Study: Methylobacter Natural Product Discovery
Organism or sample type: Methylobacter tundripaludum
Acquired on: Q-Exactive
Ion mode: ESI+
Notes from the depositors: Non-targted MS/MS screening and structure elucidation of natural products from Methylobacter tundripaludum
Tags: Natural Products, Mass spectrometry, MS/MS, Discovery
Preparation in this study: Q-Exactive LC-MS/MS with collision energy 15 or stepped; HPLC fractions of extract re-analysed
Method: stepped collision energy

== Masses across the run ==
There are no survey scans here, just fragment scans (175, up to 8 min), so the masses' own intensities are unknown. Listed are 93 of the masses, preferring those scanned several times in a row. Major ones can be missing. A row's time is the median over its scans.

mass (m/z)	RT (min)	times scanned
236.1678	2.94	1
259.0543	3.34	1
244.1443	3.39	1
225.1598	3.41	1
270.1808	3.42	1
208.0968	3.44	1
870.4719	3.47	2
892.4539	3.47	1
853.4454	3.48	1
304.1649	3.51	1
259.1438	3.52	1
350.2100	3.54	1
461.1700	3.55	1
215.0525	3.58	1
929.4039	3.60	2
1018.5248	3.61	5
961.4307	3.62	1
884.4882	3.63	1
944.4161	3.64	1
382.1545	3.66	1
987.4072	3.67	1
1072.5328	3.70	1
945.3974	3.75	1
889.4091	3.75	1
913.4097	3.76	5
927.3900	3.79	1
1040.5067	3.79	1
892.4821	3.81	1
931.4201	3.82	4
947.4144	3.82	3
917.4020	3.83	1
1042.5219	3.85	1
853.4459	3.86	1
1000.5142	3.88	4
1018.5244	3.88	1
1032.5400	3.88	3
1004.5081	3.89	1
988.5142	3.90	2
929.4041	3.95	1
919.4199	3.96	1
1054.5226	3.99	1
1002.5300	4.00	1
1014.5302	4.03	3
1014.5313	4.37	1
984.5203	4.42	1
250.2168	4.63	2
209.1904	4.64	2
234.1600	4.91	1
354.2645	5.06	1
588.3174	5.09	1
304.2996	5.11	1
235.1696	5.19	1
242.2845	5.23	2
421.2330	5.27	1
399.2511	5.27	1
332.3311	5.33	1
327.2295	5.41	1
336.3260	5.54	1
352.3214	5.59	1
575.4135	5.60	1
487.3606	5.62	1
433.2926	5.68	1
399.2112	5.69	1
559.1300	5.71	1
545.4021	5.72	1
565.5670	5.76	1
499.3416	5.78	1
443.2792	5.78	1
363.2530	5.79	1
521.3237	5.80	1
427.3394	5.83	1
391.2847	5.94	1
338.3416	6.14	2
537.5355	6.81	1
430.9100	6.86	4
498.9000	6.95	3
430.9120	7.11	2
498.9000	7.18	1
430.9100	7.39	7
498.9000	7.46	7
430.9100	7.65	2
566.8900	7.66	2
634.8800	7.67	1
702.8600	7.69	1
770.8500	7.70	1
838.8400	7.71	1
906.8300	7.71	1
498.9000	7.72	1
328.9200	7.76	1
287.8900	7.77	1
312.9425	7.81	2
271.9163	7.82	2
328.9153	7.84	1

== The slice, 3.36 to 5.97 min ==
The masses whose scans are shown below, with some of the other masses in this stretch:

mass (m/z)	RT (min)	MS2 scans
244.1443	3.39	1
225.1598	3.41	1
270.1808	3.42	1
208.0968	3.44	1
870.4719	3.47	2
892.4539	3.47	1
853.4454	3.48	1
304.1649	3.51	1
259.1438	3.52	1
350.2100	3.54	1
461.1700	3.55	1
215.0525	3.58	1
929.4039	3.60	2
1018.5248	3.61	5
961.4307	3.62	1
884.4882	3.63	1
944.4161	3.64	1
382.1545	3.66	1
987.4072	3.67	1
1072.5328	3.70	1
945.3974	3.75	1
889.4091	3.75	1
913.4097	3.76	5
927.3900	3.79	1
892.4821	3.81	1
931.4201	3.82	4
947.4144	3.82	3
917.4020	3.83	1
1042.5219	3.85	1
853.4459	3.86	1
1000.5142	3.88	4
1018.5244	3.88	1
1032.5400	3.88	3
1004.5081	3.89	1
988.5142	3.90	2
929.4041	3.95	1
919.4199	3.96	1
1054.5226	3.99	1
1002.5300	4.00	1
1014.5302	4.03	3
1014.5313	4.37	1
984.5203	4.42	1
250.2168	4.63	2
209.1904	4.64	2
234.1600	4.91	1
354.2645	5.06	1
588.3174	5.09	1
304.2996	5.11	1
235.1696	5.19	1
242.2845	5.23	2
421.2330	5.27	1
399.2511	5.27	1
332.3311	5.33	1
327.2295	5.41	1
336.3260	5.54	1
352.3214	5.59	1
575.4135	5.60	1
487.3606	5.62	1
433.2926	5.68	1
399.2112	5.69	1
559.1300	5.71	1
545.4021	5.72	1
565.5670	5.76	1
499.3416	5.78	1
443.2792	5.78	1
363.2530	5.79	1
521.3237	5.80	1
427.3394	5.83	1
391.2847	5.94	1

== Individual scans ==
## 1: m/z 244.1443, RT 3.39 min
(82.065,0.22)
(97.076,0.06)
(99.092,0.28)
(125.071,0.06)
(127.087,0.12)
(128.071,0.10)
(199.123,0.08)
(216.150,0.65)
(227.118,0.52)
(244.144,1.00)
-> Ion formula C14H18N3O+; adduct and structure open. Confidence 0.93.
Fragment ions:
  244.144 precursor
  227.118 C14H15N2O+ (loss of NH3)
  216.150 C13H18N3+ (loss of CO)
  199.123 C13H15N2+ (loss of CH3NO)
  127.087 C6H11N2O+
  125.071 C6H9N2O+
  99.092 C5H11N2+
  97.076 C5H9N2+
  82.065 C5H8N+

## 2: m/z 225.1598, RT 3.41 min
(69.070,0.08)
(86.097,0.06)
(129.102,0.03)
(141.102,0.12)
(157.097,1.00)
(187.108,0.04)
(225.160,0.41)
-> Ion formula C12H21N2O2+; adduct and structure open. Confidence 0.98. Class: Azolidines.
Fragment ions:
  225.160 precursor
  157.097 C7H13N2O2+ (loss of C5H8)
  141.102 C7H13N2O+ (loss of C5H8O)
  86.097 C5H12N+
  69.070 C5H9+

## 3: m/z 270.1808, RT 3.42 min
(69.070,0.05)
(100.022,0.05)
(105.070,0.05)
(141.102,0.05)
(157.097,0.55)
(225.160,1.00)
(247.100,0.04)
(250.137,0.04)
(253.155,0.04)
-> C13H24N3O3+; most likely C13H23N3O3 as [M+H]+. No structure assigned. Confidence 0.86.
Fragment ions:
  253.155 C13H21N2O3+ (loss of NH3)
  225.160 C12H21N2O2+ (loss of CH3NO)
  157.097 C7H13N2O2+
  141.102 C7H13N2O+
  105.070 C8H9+
  69.070 C5H9+

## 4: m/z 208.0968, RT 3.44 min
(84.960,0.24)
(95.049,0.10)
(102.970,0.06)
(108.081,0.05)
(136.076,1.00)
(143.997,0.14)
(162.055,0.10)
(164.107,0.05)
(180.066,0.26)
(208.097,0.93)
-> C11H14NO3+; most likely C11H13NO3 as [M+H]+. No structure assigned. Confidence 0.75.
Fragment ions:
  208.097 precursor
  180.066 C9H10NO3+ (loss of C2H4)
  164.107 C10H14NO+ (loss of CO2)
  162.055 C9H8NO2+ (loss of C2H6O)
  136.076 C8H10NO+ (loss of C3H4O2)
  108.081 C7H10N+
  95.049 C6H7O+
Chance of each structure for C11H13NO3 [M+H]+:
  29% ethyl 4-[formyl(methyl)amino]benzoate, CCOC(=O)c1ccc(N(C)C=O)cc1
  4% ethyl N-(4-formylphenyl)-N-methylcarbamate, CCOC(=O)N(C)c1ccc(C=O)cc1
  67% something else

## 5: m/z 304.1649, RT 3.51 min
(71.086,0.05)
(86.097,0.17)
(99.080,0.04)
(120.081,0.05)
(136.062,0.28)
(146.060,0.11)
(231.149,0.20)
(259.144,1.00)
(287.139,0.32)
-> C16H22N3O3+; most likely C16H21N3O3 as [M+H]+. No structure assigned. Confidence 0.95. Class: Carboxylic acids and derivatives.
Fragment ions:
  287.139 C16H19N2O3+ (loss of NH3)
  259.144 C15H19N2O2+ (loss of CH3NO)
  231.149 C14H19N2O+ (loss of C2H3NO2)
  146.060 C9H8NO+
  120.081 C8H10N+
  99.080 C6H11O+
  86.097 C5H12N+
  71.086 C5H11+

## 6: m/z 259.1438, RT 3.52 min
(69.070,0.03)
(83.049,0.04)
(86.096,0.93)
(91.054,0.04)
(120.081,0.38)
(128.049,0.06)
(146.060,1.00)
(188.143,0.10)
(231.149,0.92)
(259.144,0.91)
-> Ion formula C15H19N2O2+; adduct and structure open. Confidence 0.99.
Fragment ions:
  259.144 precursor
  231.149 C14H19N2O+ (loss of CO)
  188.143 C13H18N+ (loss of C2HNO2)
  146.060 C9H8NO+
  128.049 C9H6N+
  120.081 C8H10N+
  86.096 C5H12N+

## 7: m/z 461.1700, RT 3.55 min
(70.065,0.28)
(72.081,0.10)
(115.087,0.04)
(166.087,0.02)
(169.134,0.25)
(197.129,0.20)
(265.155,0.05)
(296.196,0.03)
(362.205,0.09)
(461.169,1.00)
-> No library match. No confident formula. By mass alone: 169.134 C9H17N2O+, 115.087 C5H11N2O+, 72.081 C4H10N+, 70.065 C4H8N+.

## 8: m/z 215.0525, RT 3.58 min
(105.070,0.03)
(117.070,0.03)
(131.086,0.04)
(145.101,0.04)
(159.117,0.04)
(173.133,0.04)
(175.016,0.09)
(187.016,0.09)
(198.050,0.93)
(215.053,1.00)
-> Best ion formula, uncertain: C13H11OS+. This spectrum alone may not be enough to confirm it. Confidence 0.80.
Fragment ions:
  215.053 precursor
  198.050 C13H10S+•
Chance of each structure for C13H10OS [M+H]+:
  13% 9H-thioxanthene 10-oxide, O=S1c2ccccc2Cc2ccccc21
  7% 1-methyldibenzothiophene 5-oxide, Cc1cccc2c1-c1ccccc1S2=O
  6% 2-methyldibenzothiophene 5-oxide, Cc1ccc2c(c1)-c1ccccc1S2=O
  74% something else

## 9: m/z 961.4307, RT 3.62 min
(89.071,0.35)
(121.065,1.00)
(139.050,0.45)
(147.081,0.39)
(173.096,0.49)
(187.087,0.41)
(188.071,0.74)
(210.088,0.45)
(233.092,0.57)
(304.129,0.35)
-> Best ion formula, uncertain: C47H61N8O14+. Confidence 0.66.
Fragment ions:
  304.129 C15H18N3O4+
  233.092 C12H13N2O3+
  210.088 C9H12N3O3+
  188.071 C11H10NO2+
  187.087 C11H11N2O+
  173.096 C12H13O+
  147.081 C10H11O+
  139.050 C6H7N2O2+
  121.065 C8H9O+
  89.071 C3H9N2O+
Chance of each structure:
  20% COc1ccc(C=CCCCCC(C)C(O)C(O)C2NC(=O)CC(O)CNC(=O)CNC(=O)C(Cc3c(C(=O)O)[nH]c4ccccc34)NC(=O)CN(C)C(=O)C=C3NC(=O)CC3NC(=O)C2O)cc1 as [M+H]+
  4% COc1ccc(C=CCCCCC(C)C(O)C(O)C2NC(=O)CC(O)CNC(=O)CNC(=O)C(Cc3c(C(=O)O)[nH]c4ccccc34)NC(=O)CN(C)C(=O)CC3(O)NC(=O)CC3NC(=O)C2O)cc1 as [M+H-H2O]+
  76% something else

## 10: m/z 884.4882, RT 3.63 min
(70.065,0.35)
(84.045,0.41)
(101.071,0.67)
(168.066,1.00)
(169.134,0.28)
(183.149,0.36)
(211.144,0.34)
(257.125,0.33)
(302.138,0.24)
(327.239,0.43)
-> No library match. No confident formula. By mass alone: 169.134 C9H17N2O+, 168.066 C8H10NO3+, 101.071 C4H9N2O+, 84.045 C4H6NO+, 70.065 C4H8N+.

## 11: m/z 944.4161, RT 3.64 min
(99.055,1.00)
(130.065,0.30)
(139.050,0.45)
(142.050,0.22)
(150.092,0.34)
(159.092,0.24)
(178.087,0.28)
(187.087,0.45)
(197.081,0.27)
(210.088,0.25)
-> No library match. No confident formula. By mass alone: 159.092 C10H11N2+, 150.092 C9H12NO+, 142.050 C6H8NO3+, 139.050 C6H7N2O2+, 130.065 C9H8N+, 99.055 C4H7N2O+.

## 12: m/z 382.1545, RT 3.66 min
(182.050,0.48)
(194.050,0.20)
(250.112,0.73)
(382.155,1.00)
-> Likely CSc1nc(NCC=C(C)C)c2ncn(C3OC(CO)C(O)C3O)c2n1 (C16H23N5O4S, [M+H]+). Confidence 0.78. Class: Purine nucleosides.
Fragment ions:
  382.155 precursor
  250.112 C11H16N5S+ (piece *n1cnc2c(NCC=C(C)C)nc(SC)nc21)
  194.050 C7H8N5S+
  182.050 C6H8N5S+
Chance of each structure for C16H23N5O4S [M+H]+:
  78% CSc1nc(NCC=C(C)C)c2ncn(C3OC(CO)C(O)C3O)c2n1
  22% something else

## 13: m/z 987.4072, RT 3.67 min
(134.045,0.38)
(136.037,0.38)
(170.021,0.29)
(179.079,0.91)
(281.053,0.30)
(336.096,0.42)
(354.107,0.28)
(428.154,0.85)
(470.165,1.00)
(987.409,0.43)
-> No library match. No confident formula.

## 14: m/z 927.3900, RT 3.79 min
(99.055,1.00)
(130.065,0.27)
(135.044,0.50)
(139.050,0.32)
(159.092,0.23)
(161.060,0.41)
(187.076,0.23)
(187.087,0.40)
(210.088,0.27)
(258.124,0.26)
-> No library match. No confident formula. By mass alone: 159.092 C10H11N2+, 139.050 C6H7N2O2+, 130.065 C9H8N+, 99.055 C4H7N2O+.

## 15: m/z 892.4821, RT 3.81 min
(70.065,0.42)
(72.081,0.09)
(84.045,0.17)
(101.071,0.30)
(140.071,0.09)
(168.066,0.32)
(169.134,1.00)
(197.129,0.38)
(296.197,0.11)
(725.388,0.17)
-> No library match. No confident formula. By mass alone: 169.134 C9H17N2O+, 168.066 C8H10NO3+, 140.071 C7H10NO2+, 101.071 C4H9N2O+, 84.045 C4H6NO+, 72.081 C4H10N+, 70.065 C4H8N+.

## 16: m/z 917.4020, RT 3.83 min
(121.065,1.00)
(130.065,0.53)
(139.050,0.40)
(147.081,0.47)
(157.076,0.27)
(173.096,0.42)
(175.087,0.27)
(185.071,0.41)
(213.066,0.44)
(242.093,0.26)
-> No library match. No confident formula. By mass alone: 157.076 C10H9N2+, 139.050 C6H7N2O2+, 130.065 C9H8N+, 121.065 C8H9O+.

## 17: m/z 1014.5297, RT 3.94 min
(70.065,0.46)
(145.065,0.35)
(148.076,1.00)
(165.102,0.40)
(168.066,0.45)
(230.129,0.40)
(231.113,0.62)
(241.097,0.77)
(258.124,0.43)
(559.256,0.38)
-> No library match. No confident formula. By mass alone: 168.066 C8H10NO3+, 165.102 C9H13N2O+, 70.065 C4H8N+.

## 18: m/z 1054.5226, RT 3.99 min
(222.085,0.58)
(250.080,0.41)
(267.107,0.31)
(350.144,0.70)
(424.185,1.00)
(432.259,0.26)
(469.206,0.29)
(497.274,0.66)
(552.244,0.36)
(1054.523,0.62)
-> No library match. No confident formula.

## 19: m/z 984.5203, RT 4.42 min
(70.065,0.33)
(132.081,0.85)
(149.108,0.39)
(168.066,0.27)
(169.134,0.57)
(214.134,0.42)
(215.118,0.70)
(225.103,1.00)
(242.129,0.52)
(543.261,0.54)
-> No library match. No confident formula. By mass alone: 169.134 C9H17N2O+, 168.066 C8H10NO3+, 149.108 C9H13N2+, 132.081 C9H10N+, 70.065 C4H8N+.

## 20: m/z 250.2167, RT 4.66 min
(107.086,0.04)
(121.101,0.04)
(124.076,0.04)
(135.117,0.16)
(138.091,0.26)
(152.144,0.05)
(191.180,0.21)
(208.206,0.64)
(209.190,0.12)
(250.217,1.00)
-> Ion formula C16H28NO+; adduct and structure open. Confidence 0.99.
Fragment ions:
  250.217 precursor
  209.190 C14H25O+ (loss of C2H3N)
  208.206 C14H26N+ (loss of C2H2O)
  191.180 C14H23+ (loss of C2H5NO)
  152.144 C10H18N+ (loss of C6H10O)
  138.091 C8H12NO+
  135.117 C10H15+
  124.076 C7H10NO+
  121.101 C9H13+
  107.086 C8H11+

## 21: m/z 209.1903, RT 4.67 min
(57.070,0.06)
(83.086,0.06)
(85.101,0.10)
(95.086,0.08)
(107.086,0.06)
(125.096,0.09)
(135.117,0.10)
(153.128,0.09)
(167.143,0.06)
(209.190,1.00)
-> Ion formula C14H25O+; adduct and structure open. Confidence 1.00.
Fragment ions:
  209.190 precursor
  167.143 C11H19O+ (loss of C3H6)
  153.128 C10H17O+ (loss of C4H8)
  135.117 C10H15+ (loss of C4H10O)
  125.096 C8H13O+ (loss of C6H12)
  107.086 C8H11+
  95.086 C7H11+
  85.101 C6H13+
  83.086 C6H11+
  57.070 C4H9+

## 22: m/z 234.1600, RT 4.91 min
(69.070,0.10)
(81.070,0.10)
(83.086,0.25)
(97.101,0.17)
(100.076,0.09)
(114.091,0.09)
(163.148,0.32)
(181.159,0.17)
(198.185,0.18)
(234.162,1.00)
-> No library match. No confident formula. By mass alone: 163.148 C12H19+, 114.091 C6H12NO+, 100.076 C5H10NO+, 97.101 C7H13+, 83.086 C6H11+, 81.070 C6H9+, 69.070 C5H9+.

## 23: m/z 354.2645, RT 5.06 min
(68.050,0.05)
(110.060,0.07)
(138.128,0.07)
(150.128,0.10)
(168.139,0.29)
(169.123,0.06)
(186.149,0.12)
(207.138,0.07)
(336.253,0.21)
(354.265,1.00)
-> Ion formula C20H36NO4+; adduct and structure open. Confidence 0.92.
Fragment ions:
  354.265 precursor
  336.253 C20H34NO3+ (loss of H2O)
  207.138 C13H19O2+
  186.149 C10H20NO2+
  169.123 C10H17O2+
  168.139 C10H18NO+
  150.128 C10H16N+
  138.128 C9H16N+
  110.060 C6H8NO+
  68.050 C4H6N+

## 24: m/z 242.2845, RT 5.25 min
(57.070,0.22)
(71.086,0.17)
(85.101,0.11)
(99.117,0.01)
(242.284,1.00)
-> Ion formula C16H36N+; adduct and structure open. Confidence 1.00. Class: Organonitrogen compounds.
Fragment ions:
  242.284 precursor
  85.101 C6H13+
  71.086 C5H11+
  57.070 C4H9+

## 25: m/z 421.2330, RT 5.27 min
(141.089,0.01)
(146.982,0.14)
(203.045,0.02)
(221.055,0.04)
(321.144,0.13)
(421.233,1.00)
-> C18H39NaO7P+; most likely C18H39O7P as [M+Na]+. No structure assigned. Confidence 1.00. Class: Organic phosphoric acids and derivatives.
Fragment ions:
  421.233 precursor
  321.144 C12H27NaO6P+
  221.055 C6H15NaO5P+
  203.045 C6H13NaO4P+
  146.982 C2H5NaO4P+
  141.089 C6H14NaO2+
Chance of each structure for C18H39O7P [M+Na]+:
  17% Tri(butoxyethyl)phosphate, CCCCOCCOP(=O)(OCCOCCCC)OCCOCCCC
  83% something else

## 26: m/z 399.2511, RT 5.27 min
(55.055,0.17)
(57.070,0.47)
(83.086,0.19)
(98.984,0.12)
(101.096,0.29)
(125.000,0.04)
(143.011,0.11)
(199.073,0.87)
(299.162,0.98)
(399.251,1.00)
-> Elutes with scan 25, and together they fit one molecule, C18H39O7P, as [M+Na]+ there and [M+H]+ here. Putatively Tri(butoxyethyl)phosphate (C18H39O7P, [M+H]+): CCCCOCCOP(=O)(OCCOCCCC)OCCOCCCC. Class: Organic acids and derivatives > Organic phosphoric acids and derivatives.
Fragment ions:
  399.251 precursor
  299.162 C12H28O6P+
  199.073 C6H16O5P+
  143.011 C2H8O5P+
  125.000 C2H6O4P+
  101.096 C6H13O+
  98.984 H4O4P+
  83.086 C6H11+
  57.070 C4H9+
  55.055 C4H7+

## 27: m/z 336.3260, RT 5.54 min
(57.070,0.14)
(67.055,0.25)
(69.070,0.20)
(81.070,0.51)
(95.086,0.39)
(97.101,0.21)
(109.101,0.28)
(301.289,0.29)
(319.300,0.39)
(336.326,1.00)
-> Ion formula C22H42NO+; adduct and structure open. Confidence 0.99.
Fragment ions:
  336.326 precursor
  319.300 C22H39O+ (loss of NH3)
  301.289 C22H37+ (loss of H2O + NH3)
  109.101 C8H13+
  97.101 C7H13+
  95.086 C7H11+
  81.070 C6H9+
  69.070 C5H9+
  67.055 C5H7+
  57.070 C4H9+

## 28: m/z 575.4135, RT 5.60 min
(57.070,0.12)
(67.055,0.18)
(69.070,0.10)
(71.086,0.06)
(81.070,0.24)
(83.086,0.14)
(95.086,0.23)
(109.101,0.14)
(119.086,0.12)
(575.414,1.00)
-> Best ion formula, uncertain: C29H60NaO9+. Another ion of the same compound would help confirm this. Confidence 0.71.
Fragment ions:
  575.414 precursor
  119.086 C9H11+
  109.101 C8H13+
  95.086 C7H11+
  83.086 C6H11+
  81.070 C6H9+
  71.086 C5H11+
  69.070 C5H9+
  67.055 C5H7+
  57.070 C4H9+

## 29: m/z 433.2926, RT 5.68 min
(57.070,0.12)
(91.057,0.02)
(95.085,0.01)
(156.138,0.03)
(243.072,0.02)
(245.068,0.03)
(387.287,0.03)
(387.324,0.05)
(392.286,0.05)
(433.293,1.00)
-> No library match. No confident formula. Mass differences fit CH2O2 to 387.287. By mass alone: 156.138 C9H18NO+, 95.085 C7H11+, 57.070 C4H9+.

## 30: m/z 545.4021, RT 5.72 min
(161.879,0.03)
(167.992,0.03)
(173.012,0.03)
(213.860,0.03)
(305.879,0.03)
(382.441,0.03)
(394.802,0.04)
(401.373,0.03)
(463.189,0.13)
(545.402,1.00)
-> Best ion formula, uncertain: C28H58NaO8+. Another ion of the same compound would help confirm this.

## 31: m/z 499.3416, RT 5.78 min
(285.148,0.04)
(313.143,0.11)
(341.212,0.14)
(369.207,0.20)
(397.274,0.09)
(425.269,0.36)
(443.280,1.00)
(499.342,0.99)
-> Ion formula C31H47O5+; adduct and structure open. Confidence 0.99.
Fragment ions:
  499.342 precursor
  443.280 C27H39O5+ (loss of C4H8)
  425.269 C27H37O4+ (loss of C4H10O)
  397.274 C26H37O3+
  369.207 C23H29O4+
  341.212 C22H29O3+
  313.143 C19H21O4+

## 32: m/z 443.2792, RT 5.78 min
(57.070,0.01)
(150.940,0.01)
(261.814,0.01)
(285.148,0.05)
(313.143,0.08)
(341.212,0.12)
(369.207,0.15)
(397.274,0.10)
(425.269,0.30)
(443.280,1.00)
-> Ion formula C27H39O5+; adduct and structure open. Confidence 0.99.
Fragment ions:
  443.280 precursor
  425.269 C27H37O4+ (loss of H2O)
  397.274 C26H37O3+ (loss of CH2O2)
  369.207 C23H29O4+ (loss of C4H10O)
  341.212 C22H29O3+
  313.143 C19H21O4+
  285.148 C18H21O3+
  57.070 C4H9+

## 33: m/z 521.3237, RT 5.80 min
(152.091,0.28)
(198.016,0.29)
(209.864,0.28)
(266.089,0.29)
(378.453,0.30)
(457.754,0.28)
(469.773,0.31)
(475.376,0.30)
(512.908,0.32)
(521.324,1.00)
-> Ion formula C31H46NaO5+; adduct and structure open. Another ion of the same compound would help confirm this.

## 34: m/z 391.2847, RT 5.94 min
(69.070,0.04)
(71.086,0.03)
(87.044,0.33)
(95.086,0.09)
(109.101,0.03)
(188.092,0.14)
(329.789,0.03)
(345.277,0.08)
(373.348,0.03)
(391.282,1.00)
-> Ion formula C24H39O4+; adduct and structure open. Confidence 0.93.
Fragment ions:
  391.282 precursor
  109.101 C8H13+
  95.086 C7H11+
  87.044 C4H7O2+
  71.086 C5H11+
  69.070 C5H9+
Chance of each structure for C24H38O4 [M+H]+:
  21% COC(=O)C12CCC3C(CCC4CCCCC43C)C1CCC2C1(C)OCCO1
  17% CC1(O)CC2(C)C(CCC2C2(C)OCCO2)C2CC=C3CC(O)CCC3(C)C21
  9% CC1CC2C3CCC4CC(O)CCC4(C)C3C(=O)CC2(C)C1C1(C)OCCO1
  5% CC1CC2(C)C(CCC3C4CCC(C5(C)OCCO5)C4(C)CC(=O)C32)CC1O
  48% something else

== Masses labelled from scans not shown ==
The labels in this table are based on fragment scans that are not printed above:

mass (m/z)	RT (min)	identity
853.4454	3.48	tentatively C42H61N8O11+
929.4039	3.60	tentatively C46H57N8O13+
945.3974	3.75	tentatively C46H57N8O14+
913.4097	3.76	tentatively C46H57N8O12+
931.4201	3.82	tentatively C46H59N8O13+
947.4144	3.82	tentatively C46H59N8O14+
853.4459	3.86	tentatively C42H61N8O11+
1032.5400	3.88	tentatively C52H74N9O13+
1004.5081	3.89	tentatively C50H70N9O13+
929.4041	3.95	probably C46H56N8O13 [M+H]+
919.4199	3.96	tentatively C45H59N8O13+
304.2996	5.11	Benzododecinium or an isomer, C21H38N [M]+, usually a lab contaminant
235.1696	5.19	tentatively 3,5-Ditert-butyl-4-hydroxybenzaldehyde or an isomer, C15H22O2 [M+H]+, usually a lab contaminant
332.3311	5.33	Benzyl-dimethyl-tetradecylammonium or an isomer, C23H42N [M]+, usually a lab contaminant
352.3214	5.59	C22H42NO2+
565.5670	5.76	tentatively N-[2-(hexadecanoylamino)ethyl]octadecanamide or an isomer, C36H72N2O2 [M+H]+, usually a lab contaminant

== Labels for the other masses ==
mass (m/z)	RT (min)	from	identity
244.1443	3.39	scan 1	C14H18N3O+
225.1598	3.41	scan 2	C12H21N2O2+
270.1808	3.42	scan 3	probably C13H23N3O3 [M+H]+
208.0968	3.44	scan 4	probably C11H13NO3 [M+H]+
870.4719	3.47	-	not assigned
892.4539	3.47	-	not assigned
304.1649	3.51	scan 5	probably C16H21N3O3 [M+H]+
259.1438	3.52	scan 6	C15H19N2O2+
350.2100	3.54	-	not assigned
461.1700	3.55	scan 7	not assigned
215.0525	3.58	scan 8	tentatively C13H11OS+
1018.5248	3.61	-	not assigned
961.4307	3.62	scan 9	tentatively C47H61N8O14+
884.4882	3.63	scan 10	not assigned
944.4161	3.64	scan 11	not assigned
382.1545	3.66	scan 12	likely CSc1nc(NCC=C(C)C)c2ncn(C3OC(CO)C(O)C3O)c2n1, C16H23N5O4S [M+H]+
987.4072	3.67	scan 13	not assigned
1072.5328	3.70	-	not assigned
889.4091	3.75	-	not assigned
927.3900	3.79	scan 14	not assigned
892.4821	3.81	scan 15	not assigned
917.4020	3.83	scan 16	not assigned
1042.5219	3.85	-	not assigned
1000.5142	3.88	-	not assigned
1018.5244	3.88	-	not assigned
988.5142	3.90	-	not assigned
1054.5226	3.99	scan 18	not assigned
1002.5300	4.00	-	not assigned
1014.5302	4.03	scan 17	not assigned
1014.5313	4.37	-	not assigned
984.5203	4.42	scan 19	not assigned
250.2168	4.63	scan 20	C16H28NO+
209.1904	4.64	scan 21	C14H25O+
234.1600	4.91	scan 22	not assigned
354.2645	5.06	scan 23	C20H36NO4+
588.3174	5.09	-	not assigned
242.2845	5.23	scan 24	C16H36N+
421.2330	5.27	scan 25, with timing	probably [M+Na]+ of the molecule that gives 399.2511 (putatively Tri(butoxyethyl)phosphate), usually a lab contaminant
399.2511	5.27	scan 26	putatively Tri(butoxyethyl)phosphate, C18H39O7P [M+H]+, usually a lab contaminant
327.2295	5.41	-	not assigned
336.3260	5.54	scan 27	C22H42NO+
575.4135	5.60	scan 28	tentatively C29H60NaO9+
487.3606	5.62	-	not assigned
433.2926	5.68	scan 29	not assigned
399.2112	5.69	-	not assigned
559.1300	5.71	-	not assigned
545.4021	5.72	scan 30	tentatively C28H58NaO8+
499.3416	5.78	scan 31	C31H47O5+
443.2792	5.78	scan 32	C27H39O5+
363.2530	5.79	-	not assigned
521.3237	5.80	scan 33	probably C31H46NaO5+
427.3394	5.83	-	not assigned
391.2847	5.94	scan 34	C24H39O4+

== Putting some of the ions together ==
- At 5.27 min, 2 masses probably come from one molecule, putatively Tri(butoxyethyl)phosphate (C18H39O7P), usually a lab contaminant: 399.2511 [M+H]+ and 421.2330 [M+Na]+.